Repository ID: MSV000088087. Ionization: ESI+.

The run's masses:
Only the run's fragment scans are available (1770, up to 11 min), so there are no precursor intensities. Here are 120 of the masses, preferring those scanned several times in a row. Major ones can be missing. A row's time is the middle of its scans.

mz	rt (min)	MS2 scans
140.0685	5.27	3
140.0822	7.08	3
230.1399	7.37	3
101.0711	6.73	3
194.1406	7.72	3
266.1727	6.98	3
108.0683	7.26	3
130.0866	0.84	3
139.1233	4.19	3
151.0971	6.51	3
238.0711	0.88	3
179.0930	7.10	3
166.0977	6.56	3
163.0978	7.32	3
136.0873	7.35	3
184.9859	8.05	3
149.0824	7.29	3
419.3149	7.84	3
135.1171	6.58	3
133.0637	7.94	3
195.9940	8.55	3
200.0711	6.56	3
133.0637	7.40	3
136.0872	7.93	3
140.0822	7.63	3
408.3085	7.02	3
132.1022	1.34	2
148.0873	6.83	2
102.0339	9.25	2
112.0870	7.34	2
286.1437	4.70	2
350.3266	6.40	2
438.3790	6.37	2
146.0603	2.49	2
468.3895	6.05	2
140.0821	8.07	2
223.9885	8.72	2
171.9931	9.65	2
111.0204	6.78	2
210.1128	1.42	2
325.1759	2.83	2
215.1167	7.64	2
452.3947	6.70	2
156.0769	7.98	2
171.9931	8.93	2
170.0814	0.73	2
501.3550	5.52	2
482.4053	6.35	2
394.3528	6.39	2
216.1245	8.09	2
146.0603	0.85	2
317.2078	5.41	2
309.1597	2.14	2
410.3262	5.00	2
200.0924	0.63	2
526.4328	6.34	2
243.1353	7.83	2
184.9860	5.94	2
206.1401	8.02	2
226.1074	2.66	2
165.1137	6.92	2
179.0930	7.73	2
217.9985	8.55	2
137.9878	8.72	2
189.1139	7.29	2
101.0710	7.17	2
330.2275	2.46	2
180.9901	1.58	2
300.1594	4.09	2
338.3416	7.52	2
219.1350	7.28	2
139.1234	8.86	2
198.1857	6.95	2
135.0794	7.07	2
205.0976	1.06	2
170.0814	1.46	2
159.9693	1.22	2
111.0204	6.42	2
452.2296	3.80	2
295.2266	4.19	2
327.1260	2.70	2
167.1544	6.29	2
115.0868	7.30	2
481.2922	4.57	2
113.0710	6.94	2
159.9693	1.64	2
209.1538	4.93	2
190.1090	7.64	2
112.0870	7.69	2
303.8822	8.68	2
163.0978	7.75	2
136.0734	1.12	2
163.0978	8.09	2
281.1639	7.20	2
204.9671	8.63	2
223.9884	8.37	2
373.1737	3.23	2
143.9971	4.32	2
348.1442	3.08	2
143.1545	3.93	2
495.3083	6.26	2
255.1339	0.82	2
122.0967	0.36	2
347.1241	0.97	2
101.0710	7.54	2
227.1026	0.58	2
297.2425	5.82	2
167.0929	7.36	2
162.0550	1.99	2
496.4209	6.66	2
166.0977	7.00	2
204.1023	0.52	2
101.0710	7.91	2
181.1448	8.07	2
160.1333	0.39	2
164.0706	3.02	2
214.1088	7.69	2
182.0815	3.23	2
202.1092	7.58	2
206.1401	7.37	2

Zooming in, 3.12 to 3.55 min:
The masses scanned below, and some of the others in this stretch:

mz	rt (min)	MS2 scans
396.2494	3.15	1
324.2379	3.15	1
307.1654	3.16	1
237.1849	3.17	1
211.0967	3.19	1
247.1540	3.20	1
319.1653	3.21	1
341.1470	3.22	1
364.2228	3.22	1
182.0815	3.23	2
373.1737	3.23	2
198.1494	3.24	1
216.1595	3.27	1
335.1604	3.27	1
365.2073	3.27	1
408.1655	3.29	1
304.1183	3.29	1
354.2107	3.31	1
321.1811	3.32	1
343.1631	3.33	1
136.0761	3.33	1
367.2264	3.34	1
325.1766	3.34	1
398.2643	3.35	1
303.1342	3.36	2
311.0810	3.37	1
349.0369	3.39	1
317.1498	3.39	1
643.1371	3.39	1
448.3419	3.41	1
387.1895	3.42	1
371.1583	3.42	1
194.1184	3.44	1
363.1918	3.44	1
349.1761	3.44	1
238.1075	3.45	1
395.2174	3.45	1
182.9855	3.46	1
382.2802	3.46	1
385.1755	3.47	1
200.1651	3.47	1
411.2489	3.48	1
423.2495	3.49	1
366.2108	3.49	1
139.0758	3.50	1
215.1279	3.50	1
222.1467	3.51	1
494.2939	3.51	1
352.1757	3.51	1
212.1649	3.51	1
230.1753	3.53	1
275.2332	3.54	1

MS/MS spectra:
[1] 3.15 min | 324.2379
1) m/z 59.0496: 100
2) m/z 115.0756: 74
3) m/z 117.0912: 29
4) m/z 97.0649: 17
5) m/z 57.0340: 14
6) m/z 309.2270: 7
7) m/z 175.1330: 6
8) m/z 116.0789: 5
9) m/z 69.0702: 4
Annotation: Likely formula C15H30O6 ([M+NH4]+, ion C15H34NO6+).
Assigned peaks: 57.0340 = C3H5O+; 59.0496 = C3H7O+; 69.0702 = C5H9+; 97.0649 = C6H9O+; 115.0756 = C6H11O2+; 117.0912 = C6H13O2+; 175.1330 = C9H19O3+ (loss of C6H15NO3)

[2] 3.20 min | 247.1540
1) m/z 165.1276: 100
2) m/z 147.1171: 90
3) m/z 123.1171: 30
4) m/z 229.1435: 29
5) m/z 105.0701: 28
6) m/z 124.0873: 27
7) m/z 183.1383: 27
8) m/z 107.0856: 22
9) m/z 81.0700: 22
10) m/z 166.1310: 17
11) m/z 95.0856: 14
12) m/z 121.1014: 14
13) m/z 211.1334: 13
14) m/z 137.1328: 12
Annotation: Likely formula C12H22O5 ([M+H]+, ion C12H23O5+).
Assigned peaks: 81.0700 = C6H9+ (loss of C6H14O5); 95.0856 = C7H11+ (loss of C5H12O5); 105.0701 = C8H9+; 107.0856 = C8H11+; 121.1014 = C9H13+; 123.1171 = C9H15+ (loss of C3H8O5); 137.1328 = C10H17+ (loss of C2H6O5); 147.1171 = C11H15+; 165.1276 = C11H17O+; 183.1383 = C11H19O2+ (loss of CH2O2 + H2O); 211.1334 = C12H19O3+ (loss of 2 H2O); 229.1435 = C12H21O4+ (loss of H2O)

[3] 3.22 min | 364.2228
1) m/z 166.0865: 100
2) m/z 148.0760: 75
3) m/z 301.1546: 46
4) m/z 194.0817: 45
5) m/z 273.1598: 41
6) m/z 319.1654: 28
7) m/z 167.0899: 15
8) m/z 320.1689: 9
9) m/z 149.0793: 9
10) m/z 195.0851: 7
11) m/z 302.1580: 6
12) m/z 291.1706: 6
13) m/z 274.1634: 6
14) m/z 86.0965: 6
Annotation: Neutral losses: C2H7N to 319.1654, C3H9NO2 to 273.1598. Candidate ion formulas, none certain: C19H30N3O4+, score 0.55. If right, neutral C19H29N3O4, [M+H]+. Assuming C19H30N3O4+: peaks explained: 319.1654 C17H23N2O4+, 301.1546 C17H21N2O3+, 291.1706 C16H23N2O3+, 273.1598 C16H21N2O2+, 194.0817 C10H12NO3+, 166.0865 C9H12NO2+, 148.0760 C9H10NO+, 86.0965 C5H12N+. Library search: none.

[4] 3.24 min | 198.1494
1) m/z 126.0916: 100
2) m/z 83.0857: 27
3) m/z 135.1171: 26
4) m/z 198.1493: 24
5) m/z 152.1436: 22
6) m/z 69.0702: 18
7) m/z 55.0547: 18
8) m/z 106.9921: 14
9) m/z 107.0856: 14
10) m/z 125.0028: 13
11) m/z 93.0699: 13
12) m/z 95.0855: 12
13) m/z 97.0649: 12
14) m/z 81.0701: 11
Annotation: Ion formula probably C11H20NO2+. This scan alone may not settle the call.
Assigned peaks: 55.0547 = C4H7+ (loss of C7H13NO2); 69.0702 = C5H9+ (loss of C6H11NO2); 81.0701 = C6H9+ (loss of C5H11NO2); 83.0857 = C6H11+ (loss of C5H9NO2); 93.0699 = C7H9+ (loss of C4H11NO2); 95.0855 = C7H11+ (loss of C4H9NO2); 97.0649 = C6H9O+ (loss of C5H11NO); 107.0856 = C8H11+ (loss of C3H9NO2); 126.0916 = C7H12NO+ (loss of C4H8O); 135.1171 = C10H15+ (loss of CH5NO2); 152.1436 = C10H18N+ (loss of CH2O2); 198.1493 = C11H20NO2+ (precursor)

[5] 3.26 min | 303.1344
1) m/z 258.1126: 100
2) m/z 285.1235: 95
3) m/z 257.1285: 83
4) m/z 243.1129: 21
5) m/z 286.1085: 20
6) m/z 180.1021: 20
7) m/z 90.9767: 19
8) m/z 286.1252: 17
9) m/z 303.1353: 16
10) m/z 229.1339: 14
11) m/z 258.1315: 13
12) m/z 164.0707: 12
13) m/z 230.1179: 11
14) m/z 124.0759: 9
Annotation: Composition C16H19N2O4+; not identified further.
Assigned peaks: 124.0759 = C7H10NO+ (loss of C9H9NO3); 164.0707 = C9H10NO2+ (loss of C7H9NO2); 180.1021 = C10H14NO2+ (loss of C6H5NO2); 229.1339 = C14H17N2O+ (loss of C2H2O3); 230.1179 = C14H16NO2+ (loss of C2H3NO2); 243.1129 = C14H15N2O2+ (loss of C2H4O2); 257.1285 = C15H17N2O2+ (loss of CH2O2); 258.1126 = C15H16NO3+ (loss of CH3NO); 285.1235 = C16H17N2O3+ (loss of H2O); 286.1085 = C16H16NO4+ (loss of NH3); 303.1353 = C16H19N2O4+ (precursor)

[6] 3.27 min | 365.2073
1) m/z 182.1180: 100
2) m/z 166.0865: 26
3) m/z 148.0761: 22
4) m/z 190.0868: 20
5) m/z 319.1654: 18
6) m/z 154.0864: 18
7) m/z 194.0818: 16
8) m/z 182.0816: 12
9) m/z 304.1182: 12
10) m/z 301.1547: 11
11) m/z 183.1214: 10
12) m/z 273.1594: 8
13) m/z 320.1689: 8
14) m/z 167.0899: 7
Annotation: Ion formula probably C19H29N2O5+. This scan alone may not settle the call.
Assigned peaks: 148.0761 = C9H10NO+; 154.0864 = C8H12NO2+; 166.0865 = C9H12NO2+ (loss of C10H17NO3); 182.0816 = C9H12NO3+ (loss of C10H17NO2); 182.1180 = C10H16NO2+ (loss of C9H13NO3); 190.0868 = C11H12NO2+ (loss of C8H17NO3); 194.0818 = C10H12NO3+ (loss of C9H17NO2); 273.1594 = C16H21N2O2+ (loss of C3H8O3); 301.1547 = C17H21N2O3+; 319.1654 = C17H23N2O4+ (loss of C2H6O)

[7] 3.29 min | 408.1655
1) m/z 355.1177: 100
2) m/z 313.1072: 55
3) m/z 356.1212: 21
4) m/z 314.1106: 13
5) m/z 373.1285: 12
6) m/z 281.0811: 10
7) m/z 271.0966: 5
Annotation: Tentatively COc1cc(CCC(=O)O)cc(-c2cc(CCC(=O)O)cc(OC)c2O)c1O (C20H22O8, [M+NH4]+). Class: Phenylpropanoic acids.
Structure candidates for C20H22O8 [M+NH4]+, most likely first: COc1cc(CCC(=O)O)cc(-c2cc(CCC(=O)O)cc(OC)c2O)c1O 63%; something else 37%
Assigned peaks: 271.0966 = C16H15O4+ (loss of C4H11NO4); 281.0811 = C17H13O4+; 313.1072 = C18H17O5+; 355.1177 = C20H19O6+ (loss of 2 H2O + NH3); 373.1285 = C20H21O7+ (loss of H2O + NH3)

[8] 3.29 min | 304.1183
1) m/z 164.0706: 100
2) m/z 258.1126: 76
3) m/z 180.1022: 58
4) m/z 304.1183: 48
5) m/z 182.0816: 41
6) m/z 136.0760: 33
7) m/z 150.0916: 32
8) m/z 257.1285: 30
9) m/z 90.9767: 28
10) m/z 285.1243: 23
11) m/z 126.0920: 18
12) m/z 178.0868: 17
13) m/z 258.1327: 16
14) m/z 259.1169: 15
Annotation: Ion formula probably C16H18NO5+.
Assigned peaks: 126.0920 = C7H12NO+ (loss of C9H6O4); 136.0760 = C8H10NO+ (loss of C8H8O4); 150.0916 = C9H12NO+ (loss of C7H6O4); 164.0706 = C9H10NO2+ (loss of C7H8O3); 178.0868 = C10H12NO2+ (loss of C6H6O3); 180.1022 = C10H14NO2+ (loss of C6H4O3); 182.0816 = C9H12NO3+ (loss of C7H6O2); 258.1126 = C15H16NO3+ (loss of CH2O2); 304.1183 = C16H18NO5+ (precursor)

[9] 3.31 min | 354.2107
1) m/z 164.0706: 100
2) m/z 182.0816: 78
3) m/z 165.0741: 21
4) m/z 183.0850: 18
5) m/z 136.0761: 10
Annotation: Ion formula probably C18H29N2O5+. What was isolated is the M+1 isotope of that ion.

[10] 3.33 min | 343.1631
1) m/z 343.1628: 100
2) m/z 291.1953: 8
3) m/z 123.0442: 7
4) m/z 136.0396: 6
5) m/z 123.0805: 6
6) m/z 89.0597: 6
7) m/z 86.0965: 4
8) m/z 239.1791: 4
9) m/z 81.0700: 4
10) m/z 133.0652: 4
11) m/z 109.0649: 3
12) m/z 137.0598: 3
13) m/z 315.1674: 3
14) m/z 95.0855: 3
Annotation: Likely formula C17H24N2O4 ([M+Na]+, ion C17H24N2NaO4+). This scan alone may not settle the call.
Structure candidates for C17H24N2O4 [M+Na]+, most likely first: COC(=O)C(Cc1ccccc1)NC(=O)C(CC(C)C)NC=O 20%; 5-formamido-6-oxo-6-(4-phenylbutylamino)hexanoic acid, O=CNC(CCCC(=O)O)C(=O)NCCCCc1ccccc1 3%; something else 77%
Assigned peaks: 81.0700 = C6H9+; 86.0965 = C5H12N+; 95.0855 = C7H11+; 109.0649 = C7H9O+; 123.0442 = C7H7O2+; 123.0805 = C8H11O+; 133.0652 = C9H9O+; 136.0396 = C7H6NO2+; 137.0598 = C8H9O2+; 315.1674 = C16H24N2NaO3+ (loss of CO); 343.1628 = C17H24N2NaO4+ (precursor)

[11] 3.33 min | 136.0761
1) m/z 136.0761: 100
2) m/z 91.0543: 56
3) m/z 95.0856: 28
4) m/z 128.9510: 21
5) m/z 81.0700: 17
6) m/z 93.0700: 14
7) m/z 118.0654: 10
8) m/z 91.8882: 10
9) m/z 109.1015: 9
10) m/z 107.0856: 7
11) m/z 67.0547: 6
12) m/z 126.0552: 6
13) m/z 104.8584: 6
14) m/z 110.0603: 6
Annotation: Composition C8H10NO+; not identified further.
Assigned peaks: 67.0547 = C5H7+ (loss of C3H3NO); 81.0700 = C6H9+ (loss of C2HNO); 91.0543 = C7H7+ (loss of CH3NO); 93.0700 = C7H9+ (loss of HNCO); 110.0603 = C6H8NO+ (loss of C2H2); 118.0654 = C8H8N+ (loss of H2O); 136.0761 = C8H10NO+ (precursor)

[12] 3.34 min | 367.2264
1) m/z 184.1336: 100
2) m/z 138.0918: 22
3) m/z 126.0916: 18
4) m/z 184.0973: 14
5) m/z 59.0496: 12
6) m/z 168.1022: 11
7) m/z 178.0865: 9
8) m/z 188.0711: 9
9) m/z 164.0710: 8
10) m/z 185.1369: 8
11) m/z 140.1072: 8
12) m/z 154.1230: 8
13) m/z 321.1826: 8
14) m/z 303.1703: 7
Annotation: Fragments with one fitting formula: 154.1230 C9H16NO+, 140.1072 C8H14NO+, 138.0918 C8H12NO+, 126.0916 C7H12NO+, 59.0496 C3H7O+. No confident formula. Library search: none.

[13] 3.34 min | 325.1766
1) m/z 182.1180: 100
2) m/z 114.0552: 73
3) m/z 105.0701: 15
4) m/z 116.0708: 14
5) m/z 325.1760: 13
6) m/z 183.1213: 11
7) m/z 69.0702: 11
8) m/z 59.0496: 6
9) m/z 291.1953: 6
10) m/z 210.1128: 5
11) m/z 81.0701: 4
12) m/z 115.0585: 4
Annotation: Fragments with one fitting formula: 116.0708 C5H10NO2+, 114.0552 C5H8NO2+, 105.0701 C8H9+, 69.0702 C5H9+, 59.0496 C3H7O+. Candidate ion formulas, none certain: C16H25N2O5+, score 0.09. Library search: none.

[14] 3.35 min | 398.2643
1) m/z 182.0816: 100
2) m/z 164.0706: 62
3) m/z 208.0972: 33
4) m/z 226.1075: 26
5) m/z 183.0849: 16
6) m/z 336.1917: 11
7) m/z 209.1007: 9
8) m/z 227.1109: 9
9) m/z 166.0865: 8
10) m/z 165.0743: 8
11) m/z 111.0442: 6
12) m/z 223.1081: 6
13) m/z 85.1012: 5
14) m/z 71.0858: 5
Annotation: Fragments with one fitting formula: 111.0442 C6H7O2+, 85.1012 C6H13+, 71.0858 C5H11+. Candidate ion formulas, none certain: C20H36N3O5+, score 0.09. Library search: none.

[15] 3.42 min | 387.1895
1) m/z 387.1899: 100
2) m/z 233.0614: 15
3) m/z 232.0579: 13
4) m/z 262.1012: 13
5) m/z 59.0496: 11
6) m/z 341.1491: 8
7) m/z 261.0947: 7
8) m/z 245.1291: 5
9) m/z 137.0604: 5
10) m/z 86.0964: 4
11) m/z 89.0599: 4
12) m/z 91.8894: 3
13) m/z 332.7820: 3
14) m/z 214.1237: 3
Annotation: Ion formula probably C19H28N2NaO5+. This scan alone may not settle the call.

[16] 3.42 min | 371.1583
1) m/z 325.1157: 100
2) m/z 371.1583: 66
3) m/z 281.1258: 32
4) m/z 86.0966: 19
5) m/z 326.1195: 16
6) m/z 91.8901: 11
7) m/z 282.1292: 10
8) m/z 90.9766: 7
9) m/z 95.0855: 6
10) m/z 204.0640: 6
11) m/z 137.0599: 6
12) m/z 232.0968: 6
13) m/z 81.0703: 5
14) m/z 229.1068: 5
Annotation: Neutral losses: C2H6O to 325.1157. Fragments with one fitting formula: 137.0599 C8H9O2+, 95.0855 C7H11+, 86.0966 C5H12N+, 81.0703 C6H9+. No confident formula. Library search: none.

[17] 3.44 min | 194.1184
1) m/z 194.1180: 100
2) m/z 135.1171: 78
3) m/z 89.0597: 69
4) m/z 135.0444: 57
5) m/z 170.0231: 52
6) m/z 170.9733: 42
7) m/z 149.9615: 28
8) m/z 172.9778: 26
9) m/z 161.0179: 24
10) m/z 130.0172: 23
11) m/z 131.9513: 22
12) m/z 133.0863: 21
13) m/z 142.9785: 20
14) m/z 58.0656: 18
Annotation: Composition C11H16NO2+; not identified further. This scan alone may not settle the call.

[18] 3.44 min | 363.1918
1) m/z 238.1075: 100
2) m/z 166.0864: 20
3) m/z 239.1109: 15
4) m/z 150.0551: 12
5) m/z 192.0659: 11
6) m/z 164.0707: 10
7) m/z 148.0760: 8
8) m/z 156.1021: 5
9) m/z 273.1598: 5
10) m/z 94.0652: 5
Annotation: Ion formula probably C19H27N2O5+.
Assigned peaks: 94.0652 = C6H8N+; 148.0760 = C9H10NO+; 150.0551 = C8H8NO2+; 156.1021 = C8H14NO2+; 164.0707 = C9H10NO2+ (loss of C10H17NO3); 166.0864 = C9H12NO2+ (loss of C10H15NO3); 192.0659 = C10H10NO3+ (loss of C9H17NO2); 238.1075 = C12H16NO4+ (loss of C7H11NO); 273.1598 = C16H21N2O2+ (loss of C3H6O3)

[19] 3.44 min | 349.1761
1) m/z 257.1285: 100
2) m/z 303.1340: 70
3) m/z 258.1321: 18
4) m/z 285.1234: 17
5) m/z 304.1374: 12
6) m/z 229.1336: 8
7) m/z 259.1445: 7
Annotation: Likely formula C18H24N2O5 ([M+H]+, ion C18H25N2O5+).
Assigned peaks: 229.1336 = C14H17N2O+ (loss of C4H8O4); 257.1285 = C15H17N2O2+ (loss of C3H8O3); 259.1445 = C15H19N2O2+ (loss of C3H6O3); 285.1234 = C16H17N2O3+; 303.1340 = C16H19N2O4+ (loss of C2H6O)

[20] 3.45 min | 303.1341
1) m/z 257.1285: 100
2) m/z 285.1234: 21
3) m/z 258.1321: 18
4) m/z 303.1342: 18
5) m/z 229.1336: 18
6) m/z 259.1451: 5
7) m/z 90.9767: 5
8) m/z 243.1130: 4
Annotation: Composition C16H19N2O4+; not identified further.
Assigned peaks: 229.1336 = C14H17N2O+ (loss of C2H2O3); 243.1130 = C14H15N2O2+ (loss of C2H4O2); 257.1285 = C15H17N2O2+ (loss of CH2O2); 259.1451 = C15H19N2O2+ (loss of CO2); 285.1234 = C16H17N2O3+ (loss of H2O); 303.1342 = C16H19N2O4+ (precursor)

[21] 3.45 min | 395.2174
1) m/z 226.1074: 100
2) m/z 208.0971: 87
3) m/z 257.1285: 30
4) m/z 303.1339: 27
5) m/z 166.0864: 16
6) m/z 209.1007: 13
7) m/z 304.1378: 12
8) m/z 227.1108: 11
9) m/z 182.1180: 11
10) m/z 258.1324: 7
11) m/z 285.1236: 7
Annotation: Ion formula probably C20H31N2O6+.
Assigned peaks: 166.0864 = C9H12NO2+; 182.1180 = C10H16NO2+; 208.0971 = C11H14NO3+ (loss of C9H17NO3); 226.1074 = C11H16NO4+ (loss of C9H15NO2)

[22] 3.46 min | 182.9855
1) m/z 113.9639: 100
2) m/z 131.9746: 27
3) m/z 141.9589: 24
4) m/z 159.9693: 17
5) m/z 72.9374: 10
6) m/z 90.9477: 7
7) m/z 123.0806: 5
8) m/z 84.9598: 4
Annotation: Likely inorganic or metal-containing ion.

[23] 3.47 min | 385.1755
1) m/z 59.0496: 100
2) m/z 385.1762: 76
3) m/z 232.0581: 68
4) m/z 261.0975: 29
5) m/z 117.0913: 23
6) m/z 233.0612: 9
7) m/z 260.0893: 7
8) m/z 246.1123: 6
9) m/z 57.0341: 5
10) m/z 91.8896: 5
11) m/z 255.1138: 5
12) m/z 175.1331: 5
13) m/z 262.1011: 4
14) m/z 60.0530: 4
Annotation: Fragments with one fitting formula: 117.0913 C6H13O2+, 59.0496 C3H7O+, 57.0341 C3H5O+. No confident formula. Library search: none.

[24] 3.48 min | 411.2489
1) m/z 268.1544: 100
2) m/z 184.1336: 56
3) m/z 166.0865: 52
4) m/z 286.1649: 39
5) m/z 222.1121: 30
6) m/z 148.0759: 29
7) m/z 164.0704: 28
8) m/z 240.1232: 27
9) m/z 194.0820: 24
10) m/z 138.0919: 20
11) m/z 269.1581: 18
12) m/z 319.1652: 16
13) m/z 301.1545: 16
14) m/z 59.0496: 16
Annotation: Ion formula probably C21H35N2O6+.
Assigned peaks: 59.0496 = C3H7O+; 138.0919 = C8H12NO+; 148.0759 = C9H10NO+; 164.0704 = C9H10NO2+; 166.0865 = C9H12NO2+; 184.1336 = C10H18NO2+; 194.0820 = C10H12NO3+; 222.1121 = C12H16NO3+ (loss of C9H19NO3); 240.1232 = C12H18NO4+ (loss of C9H17NO2); 268.1544 = C14H22NO4+ (loss of C7H13NO2); 286.1649 = C14H24NO5+ (loss of C7H11NO)

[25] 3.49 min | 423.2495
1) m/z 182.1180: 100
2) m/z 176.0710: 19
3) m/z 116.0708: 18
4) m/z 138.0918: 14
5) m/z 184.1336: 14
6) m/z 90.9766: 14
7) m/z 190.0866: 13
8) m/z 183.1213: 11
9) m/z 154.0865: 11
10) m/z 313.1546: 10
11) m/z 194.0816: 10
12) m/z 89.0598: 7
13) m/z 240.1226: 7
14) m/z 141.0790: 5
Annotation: Fragments with one fitting formula: 154.0865 C8H12NO2+, 138.0918 C8H12NO+, 116.0708 C5H10NO2+, 89.0598 C4H9O2+. Candidate ion formulas, none certain: C22H35N2O6+, score 0.20. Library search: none.

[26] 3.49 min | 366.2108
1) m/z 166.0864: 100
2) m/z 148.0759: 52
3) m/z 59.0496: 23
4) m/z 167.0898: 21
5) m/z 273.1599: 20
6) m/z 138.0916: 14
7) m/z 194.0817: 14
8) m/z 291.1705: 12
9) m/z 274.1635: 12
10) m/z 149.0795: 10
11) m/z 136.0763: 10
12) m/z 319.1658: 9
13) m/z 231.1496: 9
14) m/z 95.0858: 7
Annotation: Fragments with one fitting formula: 138.0916 C8H12NO+, 136.0763 C8H10NO+, 95.0858 C7H11+, 59.0496 C3H7O+. Candidate ion formulas, none certain: C20H32NO3S+, score 0.09. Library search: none.

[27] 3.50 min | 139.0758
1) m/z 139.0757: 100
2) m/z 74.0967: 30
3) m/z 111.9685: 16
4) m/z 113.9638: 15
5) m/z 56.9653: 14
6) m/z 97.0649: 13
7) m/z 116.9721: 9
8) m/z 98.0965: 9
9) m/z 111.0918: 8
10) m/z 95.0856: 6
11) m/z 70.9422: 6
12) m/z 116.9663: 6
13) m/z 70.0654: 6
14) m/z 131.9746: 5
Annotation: Neutral losses: C2H2O to 97.0649, CO2 to 95.0856. Fragments with one fitting formula: 97.0649 C6H9O+, 95.0856 C7H11+, 74.0967 C4H12N+, 70.0654 C4H8N+. No confident formula. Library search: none.

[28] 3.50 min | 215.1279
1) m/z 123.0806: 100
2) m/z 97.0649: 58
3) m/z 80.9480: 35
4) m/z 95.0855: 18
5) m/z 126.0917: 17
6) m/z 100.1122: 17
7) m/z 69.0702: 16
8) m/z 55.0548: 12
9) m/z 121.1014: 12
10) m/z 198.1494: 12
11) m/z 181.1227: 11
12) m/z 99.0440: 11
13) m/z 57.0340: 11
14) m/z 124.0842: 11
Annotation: Likely formula C11H18O4 ([M+H]+, ion C11H19O4+).
Structure candidates for C11H18O4 [M+H]+, most likely first: COC1OC2(C)CC3CCCCC31OO2 13%; something else 87%
Assigned peaks: 55.0548 = C4H7+ (loss of C7H12O4); 57.0340 = C3H5O+ (loss of C8H14O3); 69.0702 = C5H9+ (loss of C6H10O4); 95.0855 = C7H11+ (loss of C4H8O4); 97.0649 = C6H9O+ (loss of C5H10O3); 99.0440 = C5H7O2+ (loss of C6H12O2); 121.1014 = C9H13+ (loss of C2H6O4); 123.0806 = C8H11O+ (loss of C3H8O3)

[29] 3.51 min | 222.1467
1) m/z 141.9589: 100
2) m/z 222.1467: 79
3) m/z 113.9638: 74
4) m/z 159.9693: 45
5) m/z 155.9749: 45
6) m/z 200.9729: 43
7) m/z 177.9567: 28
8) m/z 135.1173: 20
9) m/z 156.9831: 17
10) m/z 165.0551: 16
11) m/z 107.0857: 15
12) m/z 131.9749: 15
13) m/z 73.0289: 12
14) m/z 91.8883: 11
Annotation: Composition C11H21NNaO2+; not identified further. This ion alone may not settle the call. Some main peaks are unassigned, so the spectrum may be mixed.

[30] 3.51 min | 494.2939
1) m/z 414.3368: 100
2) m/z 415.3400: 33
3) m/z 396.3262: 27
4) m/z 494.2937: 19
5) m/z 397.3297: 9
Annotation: Likely formula C27H43NO5S ([M+H]+, ion C27H44NO5S+).
Assigned peaks: 396.3262 = C27H42NO+ (loss of H2O4S); 414.3368 = C27H44NO2+ (loss of SO3); 494.2937 = C27H44NO5S+ (precursor)

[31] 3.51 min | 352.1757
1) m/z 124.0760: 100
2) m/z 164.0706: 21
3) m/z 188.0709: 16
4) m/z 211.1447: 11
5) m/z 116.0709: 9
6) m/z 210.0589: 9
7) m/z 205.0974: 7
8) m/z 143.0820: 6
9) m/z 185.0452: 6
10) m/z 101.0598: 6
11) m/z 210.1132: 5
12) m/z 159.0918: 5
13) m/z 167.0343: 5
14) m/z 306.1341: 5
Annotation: Ion formula probably C18H26NO6+.
Structure candidates for C18H25NO6 [M+H]+, most likely first: Angularine, C=C1CC(=CC)C(=O)OC2CCN3CC(O)C(COC(=O)C1(C)O)C23 38%; something else 62%
Assigned peaks: 101.0598 = C5H9O2+; 116.0709 = C5H10NO2+; 124.0760 = C7H10NO+; 164.0706 = C9H10NO2+ (loss of C9H16O4); 167.0343 = C8H7O4+ (loss of C10H19NO2); 185.0452 = C8H9O5+ (loss of C10H17NO); 188.0709 = C11H10NO2+ (loss of C7H16O4); 210.1132 = C11H16NO3+ (loss of C7H10O3); 306.1341 = C16H20NO5+ (loss of C2H6O)

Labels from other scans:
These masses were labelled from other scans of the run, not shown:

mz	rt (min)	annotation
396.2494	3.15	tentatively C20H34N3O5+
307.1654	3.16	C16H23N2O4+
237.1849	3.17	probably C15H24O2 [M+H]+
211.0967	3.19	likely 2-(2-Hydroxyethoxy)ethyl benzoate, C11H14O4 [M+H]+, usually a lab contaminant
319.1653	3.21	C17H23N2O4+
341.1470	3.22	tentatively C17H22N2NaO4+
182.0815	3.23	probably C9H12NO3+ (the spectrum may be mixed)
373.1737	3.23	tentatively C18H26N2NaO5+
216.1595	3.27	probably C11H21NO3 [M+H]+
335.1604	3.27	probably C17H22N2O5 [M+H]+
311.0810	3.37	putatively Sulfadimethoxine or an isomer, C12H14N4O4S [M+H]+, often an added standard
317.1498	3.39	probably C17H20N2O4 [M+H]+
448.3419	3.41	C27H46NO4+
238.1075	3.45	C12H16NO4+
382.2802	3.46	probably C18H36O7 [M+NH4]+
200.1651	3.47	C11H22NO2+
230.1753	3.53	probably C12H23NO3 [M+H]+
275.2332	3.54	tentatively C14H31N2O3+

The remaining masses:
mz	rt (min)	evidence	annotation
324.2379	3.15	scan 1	probably C15H30O6 [M+NH4]+
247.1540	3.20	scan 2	probably C12H22O5 [M+H]+
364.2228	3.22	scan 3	no label
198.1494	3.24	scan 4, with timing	probably [M+H-H2O]+ of the molecule that gives 216.1595 (C11H21NO3)
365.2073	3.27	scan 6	tentatively C19H29N2O5+
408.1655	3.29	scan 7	tentatively COc1cc(CCC(=O)O)cc(-c2cc(CCC(=O)O)cc(OC)c2O)c1O, C20H22O8 [M+NH4]+
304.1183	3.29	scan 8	tentatively C16H18NO5+
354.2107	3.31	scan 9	perhaps an isotope peak of C18H29N2O5+
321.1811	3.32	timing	probably [M+H]+ of the molecule that gives 343.1631 (C17H24N2O4)
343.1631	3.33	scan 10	probably C17H24N2O4 [M+Na]+
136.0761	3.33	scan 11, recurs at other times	C8H10NO+ (perhaps background, or a peak's tail)
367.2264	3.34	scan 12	no label
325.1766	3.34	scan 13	no label
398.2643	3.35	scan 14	no label
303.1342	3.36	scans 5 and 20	C16H19N2O4+
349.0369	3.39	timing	probably [M+K]+ of the molecule that gives 311.0810 (putatively Sulfadimethoxine or an isomer), often an added standard
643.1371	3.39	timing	probably [2M+Na]+ of the molecule that gives 311.0810 (putatively Sulfadimethoxine or an isomer), often an added standard
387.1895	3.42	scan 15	tentatively C19H28N2NaO5+
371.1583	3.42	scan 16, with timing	probably [M+Na]+ of the molecule that gives 349.1761 (C18H24N2O5)
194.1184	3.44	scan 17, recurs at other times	probably C11H16NO2+ (perhaps background, or a peak's tail)
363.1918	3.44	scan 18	tentatively C19H27N2O5+
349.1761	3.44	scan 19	probably C18H24N2O5 [M+H]+
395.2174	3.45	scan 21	tentatively C20H31N2O6+
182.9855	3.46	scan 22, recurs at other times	probably an inorganic or metal-containing ion (perhaps background, or a peak's tail)
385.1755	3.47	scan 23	no label
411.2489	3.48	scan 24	tentatively C21H35N2O6+
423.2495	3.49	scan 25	no label
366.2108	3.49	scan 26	no label
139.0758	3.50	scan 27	no label
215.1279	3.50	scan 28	probably C11H18O4 [M+H]+
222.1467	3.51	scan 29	probably C11H21NNaO2+ (the spectrum may be mixed)
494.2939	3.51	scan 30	probably C27H43NO5S [M+H]+
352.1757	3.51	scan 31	tentatively C18H26NO6+
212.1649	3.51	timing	probably [M+H-H2O]+ of the molecule that gives 230.1753 (C12H23NO3)

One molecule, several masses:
- At 3.27 min, 2 masses probably come from one molecule, C11H21NO3: 216.1595 [M+H]+ and 198.1494 [M+H-H2O]+.
- At 3.33 min, 2 masses probably come from one molecule, C17H24N2O4: 343.1631 [M+Na]+ and 321.1811 [M+H]+.
- At 3.37 min, 3 masses probably come from one molecule, putatively Sulfadimethoxine or an isomer (C12H14N4O4S), often an added standard: 311.0810 [M+H]+, 349.0369 [M+K]+ and 643.1371 [2M+Na]+.
- At 3.44 min, 2 masses probably come from one molecule, C18H24N2O5: 349.1761 [M+H]+ and 371.1583 [M+Na]+.
- At 3.53 min, 2 masses probably come from one molecule, C12H23NO3: 230.1753 [M+H]+ and 212.1649 [M+H-H2O]+.